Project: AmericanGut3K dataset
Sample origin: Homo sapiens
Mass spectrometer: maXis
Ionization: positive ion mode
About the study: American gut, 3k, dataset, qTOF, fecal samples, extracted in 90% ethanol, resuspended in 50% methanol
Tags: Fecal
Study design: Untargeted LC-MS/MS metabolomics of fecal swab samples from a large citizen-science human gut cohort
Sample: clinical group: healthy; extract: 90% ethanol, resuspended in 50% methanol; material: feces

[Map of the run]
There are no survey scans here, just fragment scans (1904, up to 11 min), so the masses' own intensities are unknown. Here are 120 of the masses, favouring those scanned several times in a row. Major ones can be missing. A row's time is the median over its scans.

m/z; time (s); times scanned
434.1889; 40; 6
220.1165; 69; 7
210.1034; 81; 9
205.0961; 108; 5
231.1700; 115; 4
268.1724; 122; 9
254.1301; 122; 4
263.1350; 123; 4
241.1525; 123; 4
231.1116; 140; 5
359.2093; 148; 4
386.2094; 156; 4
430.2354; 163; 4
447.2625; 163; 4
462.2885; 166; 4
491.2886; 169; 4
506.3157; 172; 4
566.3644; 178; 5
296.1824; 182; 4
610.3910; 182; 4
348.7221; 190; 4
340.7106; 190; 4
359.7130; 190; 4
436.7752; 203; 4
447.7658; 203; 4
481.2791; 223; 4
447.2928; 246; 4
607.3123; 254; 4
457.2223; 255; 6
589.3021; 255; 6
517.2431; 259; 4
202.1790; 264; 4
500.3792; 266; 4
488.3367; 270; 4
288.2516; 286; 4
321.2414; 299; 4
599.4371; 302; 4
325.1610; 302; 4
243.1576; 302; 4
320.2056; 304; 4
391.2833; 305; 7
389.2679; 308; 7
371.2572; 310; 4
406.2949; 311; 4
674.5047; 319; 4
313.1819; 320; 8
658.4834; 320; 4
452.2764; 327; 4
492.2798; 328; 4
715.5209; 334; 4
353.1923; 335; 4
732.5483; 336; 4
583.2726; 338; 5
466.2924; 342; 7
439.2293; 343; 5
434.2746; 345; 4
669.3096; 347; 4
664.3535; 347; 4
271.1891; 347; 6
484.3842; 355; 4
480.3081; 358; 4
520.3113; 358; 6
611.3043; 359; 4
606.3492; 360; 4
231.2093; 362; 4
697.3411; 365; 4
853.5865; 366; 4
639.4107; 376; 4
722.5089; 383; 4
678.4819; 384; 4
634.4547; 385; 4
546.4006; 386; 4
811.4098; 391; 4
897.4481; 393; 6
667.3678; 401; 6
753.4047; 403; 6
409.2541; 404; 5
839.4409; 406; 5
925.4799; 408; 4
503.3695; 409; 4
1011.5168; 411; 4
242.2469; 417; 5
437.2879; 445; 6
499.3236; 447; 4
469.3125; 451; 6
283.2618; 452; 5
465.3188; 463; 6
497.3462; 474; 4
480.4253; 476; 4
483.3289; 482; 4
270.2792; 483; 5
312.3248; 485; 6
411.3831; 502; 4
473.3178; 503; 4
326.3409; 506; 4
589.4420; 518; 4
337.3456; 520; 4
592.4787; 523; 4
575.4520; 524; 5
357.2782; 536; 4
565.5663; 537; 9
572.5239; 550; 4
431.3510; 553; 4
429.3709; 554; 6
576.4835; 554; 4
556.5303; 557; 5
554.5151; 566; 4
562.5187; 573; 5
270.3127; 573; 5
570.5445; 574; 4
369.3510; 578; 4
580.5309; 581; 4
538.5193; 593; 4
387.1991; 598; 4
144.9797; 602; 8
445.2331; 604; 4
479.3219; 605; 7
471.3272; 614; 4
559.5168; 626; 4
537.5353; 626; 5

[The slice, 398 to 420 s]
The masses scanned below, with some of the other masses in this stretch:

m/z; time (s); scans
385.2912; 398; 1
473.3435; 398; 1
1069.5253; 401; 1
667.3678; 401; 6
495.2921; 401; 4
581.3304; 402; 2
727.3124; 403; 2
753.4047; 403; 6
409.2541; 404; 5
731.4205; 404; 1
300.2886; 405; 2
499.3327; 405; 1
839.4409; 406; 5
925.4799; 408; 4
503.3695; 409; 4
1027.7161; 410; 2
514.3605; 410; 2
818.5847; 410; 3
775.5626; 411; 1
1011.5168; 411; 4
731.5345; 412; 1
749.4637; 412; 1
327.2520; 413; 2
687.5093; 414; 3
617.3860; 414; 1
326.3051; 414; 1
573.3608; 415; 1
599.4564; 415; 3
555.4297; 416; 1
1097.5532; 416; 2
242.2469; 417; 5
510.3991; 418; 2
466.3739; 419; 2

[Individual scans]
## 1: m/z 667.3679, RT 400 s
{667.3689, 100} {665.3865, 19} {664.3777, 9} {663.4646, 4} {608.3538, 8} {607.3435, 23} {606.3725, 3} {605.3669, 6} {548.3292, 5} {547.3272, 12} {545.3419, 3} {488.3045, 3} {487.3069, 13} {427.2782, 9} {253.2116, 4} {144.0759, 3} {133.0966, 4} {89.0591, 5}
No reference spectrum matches. Formula: undetermined. Losses from the precursor: C2H4O2 to 607.3435. By mass alone: 144.0759 C5H10N3O2+, 133.0966 C5H13N2O2+, 89.0591 C4H9O2+.

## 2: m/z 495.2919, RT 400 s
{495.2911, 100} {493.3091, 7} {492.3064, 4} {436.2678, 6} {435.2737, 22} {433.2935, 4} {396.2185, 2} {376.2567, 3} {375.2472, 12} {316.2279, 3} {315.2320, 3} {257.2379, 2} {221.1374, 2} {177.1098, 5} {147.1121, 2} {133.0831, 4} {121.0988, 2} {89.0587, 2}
Best ion formula, uncertain: C25H44NaO8+.

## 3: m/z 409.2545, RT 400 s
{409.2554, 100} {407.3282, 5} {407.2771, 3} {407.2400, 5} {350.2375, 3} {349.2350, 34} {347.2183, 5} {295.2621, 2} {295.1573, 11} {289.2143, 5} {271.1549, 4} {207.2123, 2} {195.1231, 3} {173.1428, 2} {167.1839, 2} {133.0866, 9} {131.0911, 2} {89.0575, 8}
Best ion formula, uncertain: C21H38NaO6+. A better scan would help confirm this.
Annotated peaks: 195.1231 = C8H19O5+; 271.1549 = C14H23O5+ (C7H15NaO lost); 295.2621 = C19H35O2+ (C2H3NaO4 lost); 347.2183 = C19H32NaO4+ (C2H6O2 lost); 349.2350 = C19H34NaO4+ (C2H4O2 lost); 409.2554 = C21H38NaO6+ (precursor)

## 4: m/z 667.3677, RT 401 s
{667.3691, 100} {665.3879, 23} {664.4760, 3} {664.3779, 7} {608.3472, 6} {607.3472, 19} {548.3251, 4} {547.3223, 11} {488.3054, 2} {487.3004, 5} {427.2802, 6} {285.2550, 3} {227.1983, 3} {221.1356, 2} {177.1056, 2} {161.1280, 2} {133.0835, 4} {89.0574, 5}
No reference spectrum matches. Formula: undetermined. Losses from the precursor: C2H4O2 to 607.3472.

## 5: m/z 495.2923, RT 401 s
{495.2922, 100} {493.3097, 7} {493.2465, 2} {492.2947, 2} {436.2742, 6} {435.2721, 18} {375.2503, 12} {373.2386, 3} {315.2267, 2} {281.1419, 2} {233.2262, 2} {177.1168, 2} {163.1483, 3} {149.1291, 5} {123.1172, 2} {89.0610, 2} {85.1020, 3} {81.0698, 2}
Best ion formula, uncertain: C25H44NaO8+.
Annotated peaks: 81.0698 = C6H9+; 85.1020 = C6H13+; 123.1172 = C9H15+; 163.1483 = C12H19+; 233.2262 = C17H29+; 315.2267 = C19H32NaO2+ (C6H12O6 lost); 373.2386 = C23H33O4+; 495.2922 = C25H44NaO8+ (precursor)

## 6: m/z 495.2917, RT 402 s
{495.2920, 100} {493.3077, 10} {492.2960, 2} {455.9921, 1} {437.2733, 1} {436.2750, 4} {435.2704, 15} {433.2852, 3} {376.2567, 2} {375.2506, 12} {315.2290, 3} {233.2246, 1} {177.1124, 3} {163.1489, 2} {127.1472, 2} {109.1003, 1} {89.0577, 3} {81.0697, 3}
Likely formula C25H44O8 ([M+Na]+, ion C25H44NaO8+). Likely class: Carboxylic acids and derivatives.
Annotated peaks: 81.0697 = C6H9+; 109.1003 = C8H13+; 127.1472 = C9H19+; 177.1124 = C8H17O4+; 315.2290 = C19H32NaO2+ (C6H12O6 lost); 435.2704 = C23H40NaO6+ (C2H4O2 lost); 495.2920 = C25H44NaO8+ (precursor)

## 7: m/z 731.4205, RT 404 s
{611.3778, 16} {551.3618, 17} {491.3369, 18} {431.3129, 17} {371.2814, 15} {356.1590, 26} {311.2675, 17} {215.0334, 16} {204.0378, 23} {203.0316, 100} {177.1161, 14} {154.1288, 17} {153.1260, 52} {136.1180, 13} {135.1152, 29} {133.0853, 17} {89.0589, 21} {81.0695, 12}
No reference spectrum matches. Formula: undetermined. By mass alone: 89.0589 C4H9O2+, 81.0695 C6H9+.

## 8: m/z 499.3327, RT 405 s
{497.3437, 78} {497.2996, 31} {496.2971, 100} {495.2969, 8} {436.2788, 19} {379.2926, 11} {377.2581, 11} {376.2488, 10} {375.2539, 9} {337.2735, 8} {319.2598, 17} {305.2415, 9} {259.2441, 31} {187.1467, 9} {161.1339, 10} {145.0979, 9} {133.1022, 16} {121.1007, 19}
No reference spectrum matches. Formula: undetermined. By mass alone: 121.1007 C9H13+.

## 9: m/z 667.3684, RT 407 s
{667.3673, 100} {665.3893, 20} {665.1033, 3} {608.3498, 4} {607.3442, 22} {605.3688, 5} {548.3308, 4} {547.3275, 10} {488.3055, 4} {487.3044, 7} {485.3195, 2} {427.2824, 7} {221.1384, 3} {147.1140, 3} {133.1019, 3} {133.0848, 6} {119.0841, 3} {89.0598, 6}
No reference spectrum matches. Formula: undetermined. Losses from the precursor: C2H4O2 to 607.3442, C6H12O6 to 487.3044. By mass alone: 133.1019 C10H13+, 89.0598 C4H9O2+.

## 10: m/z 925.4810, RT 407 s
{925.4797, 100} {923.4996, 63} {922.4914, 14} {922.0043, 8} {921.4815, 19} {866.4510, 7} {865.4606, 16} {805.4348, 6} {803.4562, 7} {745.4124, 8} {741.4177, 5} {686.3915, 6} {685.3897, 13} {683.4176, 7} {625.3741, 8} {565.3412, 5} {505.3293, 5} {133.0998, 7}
Best ion formula, uncertain: C45H74NaO18+. A better scan would help confirm this.

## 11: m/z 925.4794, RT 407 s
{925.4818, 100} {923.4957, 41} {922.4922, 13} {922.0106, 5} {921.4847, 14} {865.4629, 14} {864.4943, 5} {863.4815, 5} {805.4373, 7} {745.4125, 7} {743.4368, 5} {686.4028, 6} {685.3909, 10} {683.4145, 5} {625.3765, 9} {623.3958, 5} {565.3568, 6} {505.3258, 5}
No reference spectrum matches. Formula: undetermined. Losses from the precursor: C6H12O6 to 745.4125.

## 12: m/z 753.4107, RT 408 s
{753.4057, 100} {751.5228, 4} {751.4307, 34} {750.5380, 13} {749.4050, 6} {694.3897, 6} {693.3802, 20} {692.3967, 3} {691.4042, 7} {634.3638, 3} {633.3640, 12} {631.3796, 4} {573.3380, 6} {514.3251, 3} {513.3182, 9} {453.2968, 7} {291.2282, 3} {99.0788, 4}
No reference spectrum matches. Formula: undetermined.

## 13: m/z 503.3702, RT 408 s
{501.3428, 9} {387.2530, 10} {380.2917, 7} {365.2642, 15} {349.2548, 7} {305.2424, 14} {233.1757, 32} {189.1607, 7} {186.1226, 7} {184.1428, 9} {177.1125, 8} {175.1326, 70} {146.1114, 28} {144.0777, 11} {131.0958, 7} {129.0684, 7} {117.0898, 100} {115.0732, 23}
Best ion formula, uncertain: C31H51O5+. A better scan would help confirm this.
Annotated peaks: 117.0898 = C6H13O2+; 175.1326 = C9H19O3+; 233.1757 = C12H25O4+; 387.2530 = C24H35O4+ (C7H16O lost)

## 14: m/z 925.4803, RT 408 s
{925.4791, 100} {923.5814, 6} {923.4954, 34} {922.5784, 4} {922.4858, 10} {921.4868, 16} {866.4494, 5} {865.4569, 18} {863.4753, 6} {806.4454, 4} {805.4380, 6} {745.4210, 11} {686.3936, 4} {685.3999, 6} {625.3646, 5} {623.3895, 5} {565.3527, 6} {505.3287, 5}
Best ion formula, uncertain: C45H74NaO18+. A better scan would help confirm this.

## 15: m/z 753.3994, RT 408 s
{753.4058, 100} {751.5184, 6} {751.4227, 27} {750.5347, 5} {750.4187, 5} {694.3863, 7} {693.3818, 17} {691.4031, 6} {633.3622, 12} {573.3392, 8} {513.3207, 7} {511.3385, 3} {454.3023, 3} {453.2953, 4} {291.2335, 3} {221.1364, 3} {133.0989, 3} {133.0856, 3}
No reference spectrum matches. Formula: undetermined.

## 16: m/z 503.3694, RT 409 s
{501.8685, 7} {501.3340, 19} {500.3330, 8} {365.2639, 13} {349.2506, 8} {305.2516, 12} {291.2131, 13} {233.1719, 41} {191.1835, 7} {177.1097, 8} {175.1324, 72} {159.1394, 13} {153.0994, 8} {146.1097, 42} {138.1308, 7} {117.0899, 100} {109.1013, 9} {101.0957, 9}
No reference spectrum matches. Formula: undetermined. By mass alone: 109.1013 C8H13+.

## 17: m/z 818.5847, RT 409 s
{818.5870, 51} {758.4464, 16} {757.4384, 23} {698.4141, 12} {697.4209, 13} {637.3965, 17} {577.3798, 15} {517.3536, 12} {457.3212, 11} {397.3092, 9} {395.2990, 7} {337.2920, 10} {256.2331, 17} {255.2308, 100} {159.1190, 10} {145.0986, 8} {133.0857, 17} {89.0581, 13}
Best ion formula, uncertain: C40H84NO15+. A better scan would help confirm this.

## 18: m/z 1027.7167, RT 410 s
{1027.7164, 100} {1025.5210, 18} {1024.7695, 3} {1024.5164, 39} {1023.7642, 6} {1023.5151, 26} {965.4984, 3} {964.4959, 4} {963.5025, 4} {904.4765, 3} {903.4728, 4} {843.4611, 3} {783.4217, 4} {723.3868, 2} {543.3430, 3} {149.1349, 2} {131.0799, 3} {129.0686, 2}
Best ion formula, uncertain: C51H104NaO18+. Another ion of the same compound would help confirm this.

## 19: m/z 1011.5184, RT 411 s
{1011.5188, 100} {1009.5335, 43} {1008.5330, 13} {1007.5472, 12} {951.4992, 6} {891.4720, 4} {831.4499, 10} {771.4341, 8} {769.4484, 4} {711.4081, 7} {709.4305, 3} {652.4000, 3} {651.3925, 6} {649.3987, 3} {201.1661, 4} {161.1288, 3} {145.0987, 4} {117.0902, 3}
Best ion formula, uncertain: C49H80NaO20+. A better scan would help confirm this.

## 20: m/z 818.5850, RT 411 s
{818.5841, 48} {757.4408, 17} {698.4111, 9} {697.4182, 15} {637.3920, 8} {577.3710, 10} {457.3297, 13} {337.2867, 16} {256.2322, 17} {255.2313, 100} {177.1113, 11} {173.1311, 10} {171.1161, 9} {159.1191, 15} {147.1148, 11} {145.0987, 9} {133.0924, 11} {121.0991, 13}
Tentatively CCCCCCCCCCCCCC(=O)OCCOCCOCCOCCOCCOCCOCCOCCOCCOCCOCCOCCOCCO or a related isomer (C40H80O15, [M+NH4]+). A better scan would help confirm this.
Annotated peaks: 171.1161 = C13H15+; 173.1311 = C13H17+; 177.1113 = C8H17O4+; 255.2313 = C16H31O2+; 337.2867 = C25H37+; 818.5841 = C40H84NO15+ (precursor)

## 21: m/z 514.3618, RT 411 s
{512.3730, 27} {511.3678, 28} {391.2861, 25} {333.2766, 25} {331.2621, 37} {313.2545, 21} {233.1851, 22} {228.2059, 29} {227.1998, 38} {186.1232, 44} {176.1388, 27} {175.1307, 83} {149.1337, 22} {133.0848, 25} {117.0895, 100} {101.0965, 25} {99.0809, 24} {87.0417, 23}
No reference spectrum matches. Formula: undetermined. By mass alone: 101.0965 C6H13O+, 99.0809 C6H11O+.

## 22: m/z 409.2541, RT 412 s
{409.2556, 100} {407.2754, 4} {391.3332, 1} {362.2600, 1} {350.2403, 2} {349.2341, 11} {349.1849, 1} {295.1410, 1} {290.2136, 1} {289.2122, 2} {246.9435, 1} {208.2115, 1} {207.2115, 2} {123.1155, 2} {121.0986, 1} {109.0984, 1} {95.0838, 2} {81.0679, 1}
Best ion formula, uncertain: C21H38NaO6+. A better scan would help confirm this.
Annotated peaks: 123.1155 = C9H15+; 207.2115 = C15H27+; 289.2122 = C17H30NaO2+ (C4H8O4 lost); 349.2341 = C19H34NaO4+ (C2H4O2 lost); 409.2556 = C21H38NaO6+ (precursor)

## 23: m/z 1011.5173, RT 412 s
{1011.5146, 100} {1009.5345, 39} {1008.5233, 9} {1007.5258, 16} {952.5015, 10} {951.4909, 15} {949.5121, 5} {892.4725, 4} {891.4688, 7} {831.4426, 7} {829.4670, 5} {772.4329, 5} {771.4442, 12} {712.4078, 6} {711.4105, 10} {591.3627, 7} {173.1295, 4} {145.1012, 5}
Best ion formula, uncertain: C49H80NaO20+. A better scan would help confirm this.
Annotated peaks: 145.1012 = C11H13+; 591.3627 = C35H52NaO6+; 771.4442 = C38H68NaO14+; 772.4329 = C41H65NaO12+•; 892.4725 = C45H73NaO16+•; 949.5121 = C48H78NaO17+ (CH2O3 lost); 951.4909 = C47H76NaO18+ (C2H4O2 lost); 1011.5146 = C49H80NaO20+ (precursor)

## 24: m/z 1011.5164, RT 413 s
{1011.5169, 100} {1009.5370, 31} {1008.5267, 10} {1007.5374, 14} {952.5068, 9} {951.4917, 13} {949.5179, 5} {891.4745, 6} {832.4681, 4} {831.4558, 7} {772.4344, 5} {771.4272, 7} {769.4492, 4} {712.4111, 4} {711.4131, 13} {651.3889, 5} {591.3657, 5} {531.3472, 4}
Best ion formula, uncertain: C49H80NaO20+.
Annotated peaks: 591.3657 = C35H52NaO6+; 712.4111 = C39H61NaO10+•; 771.4272 = C41H64NaO12+; 772.4344 = C41H65NaO12+•; 952.5068 = C49H76O18+•; 1011.5169 = C49H80NaO20+ (precursor)

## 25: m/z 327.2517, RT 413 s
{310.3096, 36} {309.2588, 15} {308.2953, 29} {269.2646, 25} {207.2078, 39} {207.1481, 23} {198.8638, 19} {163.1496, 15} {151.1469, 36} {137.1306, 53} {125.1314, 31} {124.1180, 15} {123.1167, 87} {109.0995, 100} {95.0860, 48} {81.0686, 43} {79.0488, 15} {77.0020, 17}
Best ion formula, uncertain: C19H35O4+.

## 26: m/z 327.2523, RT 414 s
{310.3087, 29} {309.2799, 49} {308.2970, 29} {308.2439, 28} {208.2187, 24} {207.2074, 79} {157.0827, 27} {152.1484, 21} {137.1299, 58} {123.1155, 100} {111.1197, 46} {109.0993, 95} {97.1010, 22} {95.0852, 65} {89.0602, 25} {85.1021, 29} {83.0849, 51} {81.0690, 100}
Best ion formula, uncertain: C19H35O4+.

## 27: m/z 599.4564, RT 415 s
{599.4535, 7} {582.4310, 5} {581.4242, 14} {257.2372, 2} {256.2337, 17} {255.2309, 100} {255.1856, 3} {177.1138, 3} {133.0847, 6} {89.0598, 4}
Best ion formula, uncertain: C40H59N2O2+. This spectrum alone may not be enough to confirm it.
Annotated peaks: 255.2309 = C16H31O2+; 581.4242 = C40H55NO2+•; 582.4310 = C40H56NO2+ (NH3 lost); 599.4535 = C40H59N2O2+ (precursor)

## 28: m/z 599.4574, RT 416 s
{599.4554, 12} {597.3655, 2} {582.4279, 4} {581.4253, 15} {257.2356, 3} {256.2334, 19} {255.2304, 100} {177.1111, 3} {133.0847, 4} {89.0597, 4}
Best ion formula, uncertain: C40H59N2O2+. This spectrum alone may not be enough to confirm it.
Annotated peaks: 255.2304 = C16H31O2+; 581.4253 = C40H55NO2+•; 599.4554 = C40H59N2O2+ (precursor)
Structure candidates for C20H29NO [2M+H]+, most likely first: 2-Undecyl-4(1H)-quinolinone, CCCCCCCCCCCc1cc(=O)c2ccccc2[nH]1: 0.28; something else: 0.72

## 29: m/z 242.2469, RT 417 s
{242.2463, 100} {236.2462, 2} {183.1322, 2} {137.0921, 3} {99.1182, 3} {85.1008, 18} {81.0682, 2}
Ion formula C15H32NO+; adduct and structure open. A better scan would help confirm this.
Annotated peaks: 85.1008 = C6H13+ (C9H19NO lost); 242.2463 = C15H32NO+ (precursor)

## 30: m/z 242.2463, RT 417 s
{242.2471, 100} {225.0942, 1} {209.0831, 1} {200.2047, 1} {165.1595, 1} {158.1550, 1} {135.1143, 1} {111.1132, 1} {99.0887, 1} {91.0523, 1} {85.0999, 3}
Best ion formula, uncertain: C15H32NO+. A better scan would help confirm this.

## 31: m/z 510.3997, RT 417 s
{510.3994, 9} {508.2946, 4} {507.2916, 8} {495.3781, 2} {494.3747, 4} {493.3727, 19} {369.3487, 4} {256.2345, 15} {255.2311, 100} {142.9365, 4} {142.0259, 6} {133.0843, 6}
Tentatively CCCCCCCCCCCCCC(=O)OCCOCCOCCOCCOCCOCCO or a related isomer (C26H52O8, [M+NH4]+). Likely class: Fatty Acyls.
Annotated peaks: 255.2311 = C16H31O2+; 493.3727 = C26H53O8+ (NH3 lost); 510.3994 = C26H56NO8+ (precursor)

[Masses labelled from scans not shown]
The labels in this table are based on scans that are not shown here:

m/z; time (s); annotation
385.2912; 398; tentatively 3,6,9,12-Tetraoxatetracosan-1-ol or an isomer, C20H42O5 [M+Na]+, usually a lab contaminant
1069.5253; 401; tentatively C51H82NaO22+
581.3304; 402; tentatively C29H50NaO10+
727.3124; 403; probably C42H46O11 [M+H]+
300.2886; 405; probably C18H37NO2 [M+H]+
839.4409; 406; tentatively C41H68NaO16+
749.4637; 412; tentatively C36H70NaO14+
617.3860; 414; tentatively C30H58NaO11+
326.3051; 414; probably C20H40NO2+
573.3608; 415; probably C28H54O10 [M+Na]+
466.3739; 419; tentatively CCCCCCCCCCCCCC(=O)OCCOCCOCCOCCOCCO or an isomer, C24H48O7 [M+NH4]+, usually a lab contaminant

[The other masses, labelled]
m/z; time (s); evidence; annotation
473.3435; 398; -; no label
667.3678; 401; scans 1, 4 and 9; no label
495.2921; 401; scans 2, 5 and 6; probably C25H44O8 [M+Na]+
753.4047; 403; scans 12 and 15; no label
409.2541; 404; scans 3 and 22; tentatively C21H38NaO6+
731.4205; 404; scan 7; no label
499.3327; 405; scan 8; no label
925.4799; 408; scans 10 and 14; tentatively C45H74NaO18+
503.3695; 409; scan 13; tentatively C31H51O5+
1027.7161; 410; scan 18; tentatively C51H104NaO18+
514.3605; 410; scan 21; no label
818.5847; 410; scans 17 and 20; tentatively CCCCCCCCCCCCCC(=O)OCCOCCOCCOCCOCCOCCOCCOCCOCCOCCOCCOCCOCCO or an isomer, C40H80O15 [M+NH4]+, usually a lab contaminant
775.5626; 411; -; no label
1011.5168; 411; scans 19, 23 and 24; tentatively C49H80NaO20+
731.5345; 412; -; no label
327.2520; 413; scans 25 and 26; tentatively C19H35O4+
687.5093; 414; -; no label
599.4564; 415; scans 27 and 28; tentatively C40H59N2O2+
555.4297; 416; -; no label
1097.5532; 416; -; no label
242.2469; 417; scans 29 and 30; probably C15H32NO+
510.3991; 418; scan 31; tentatively CCCCCCCCCCCCCC(=O)OCCOCCOCCOCCOCCOCCO or an isomer, C26H52O8 [M+NH4]+, usually a lab contaminant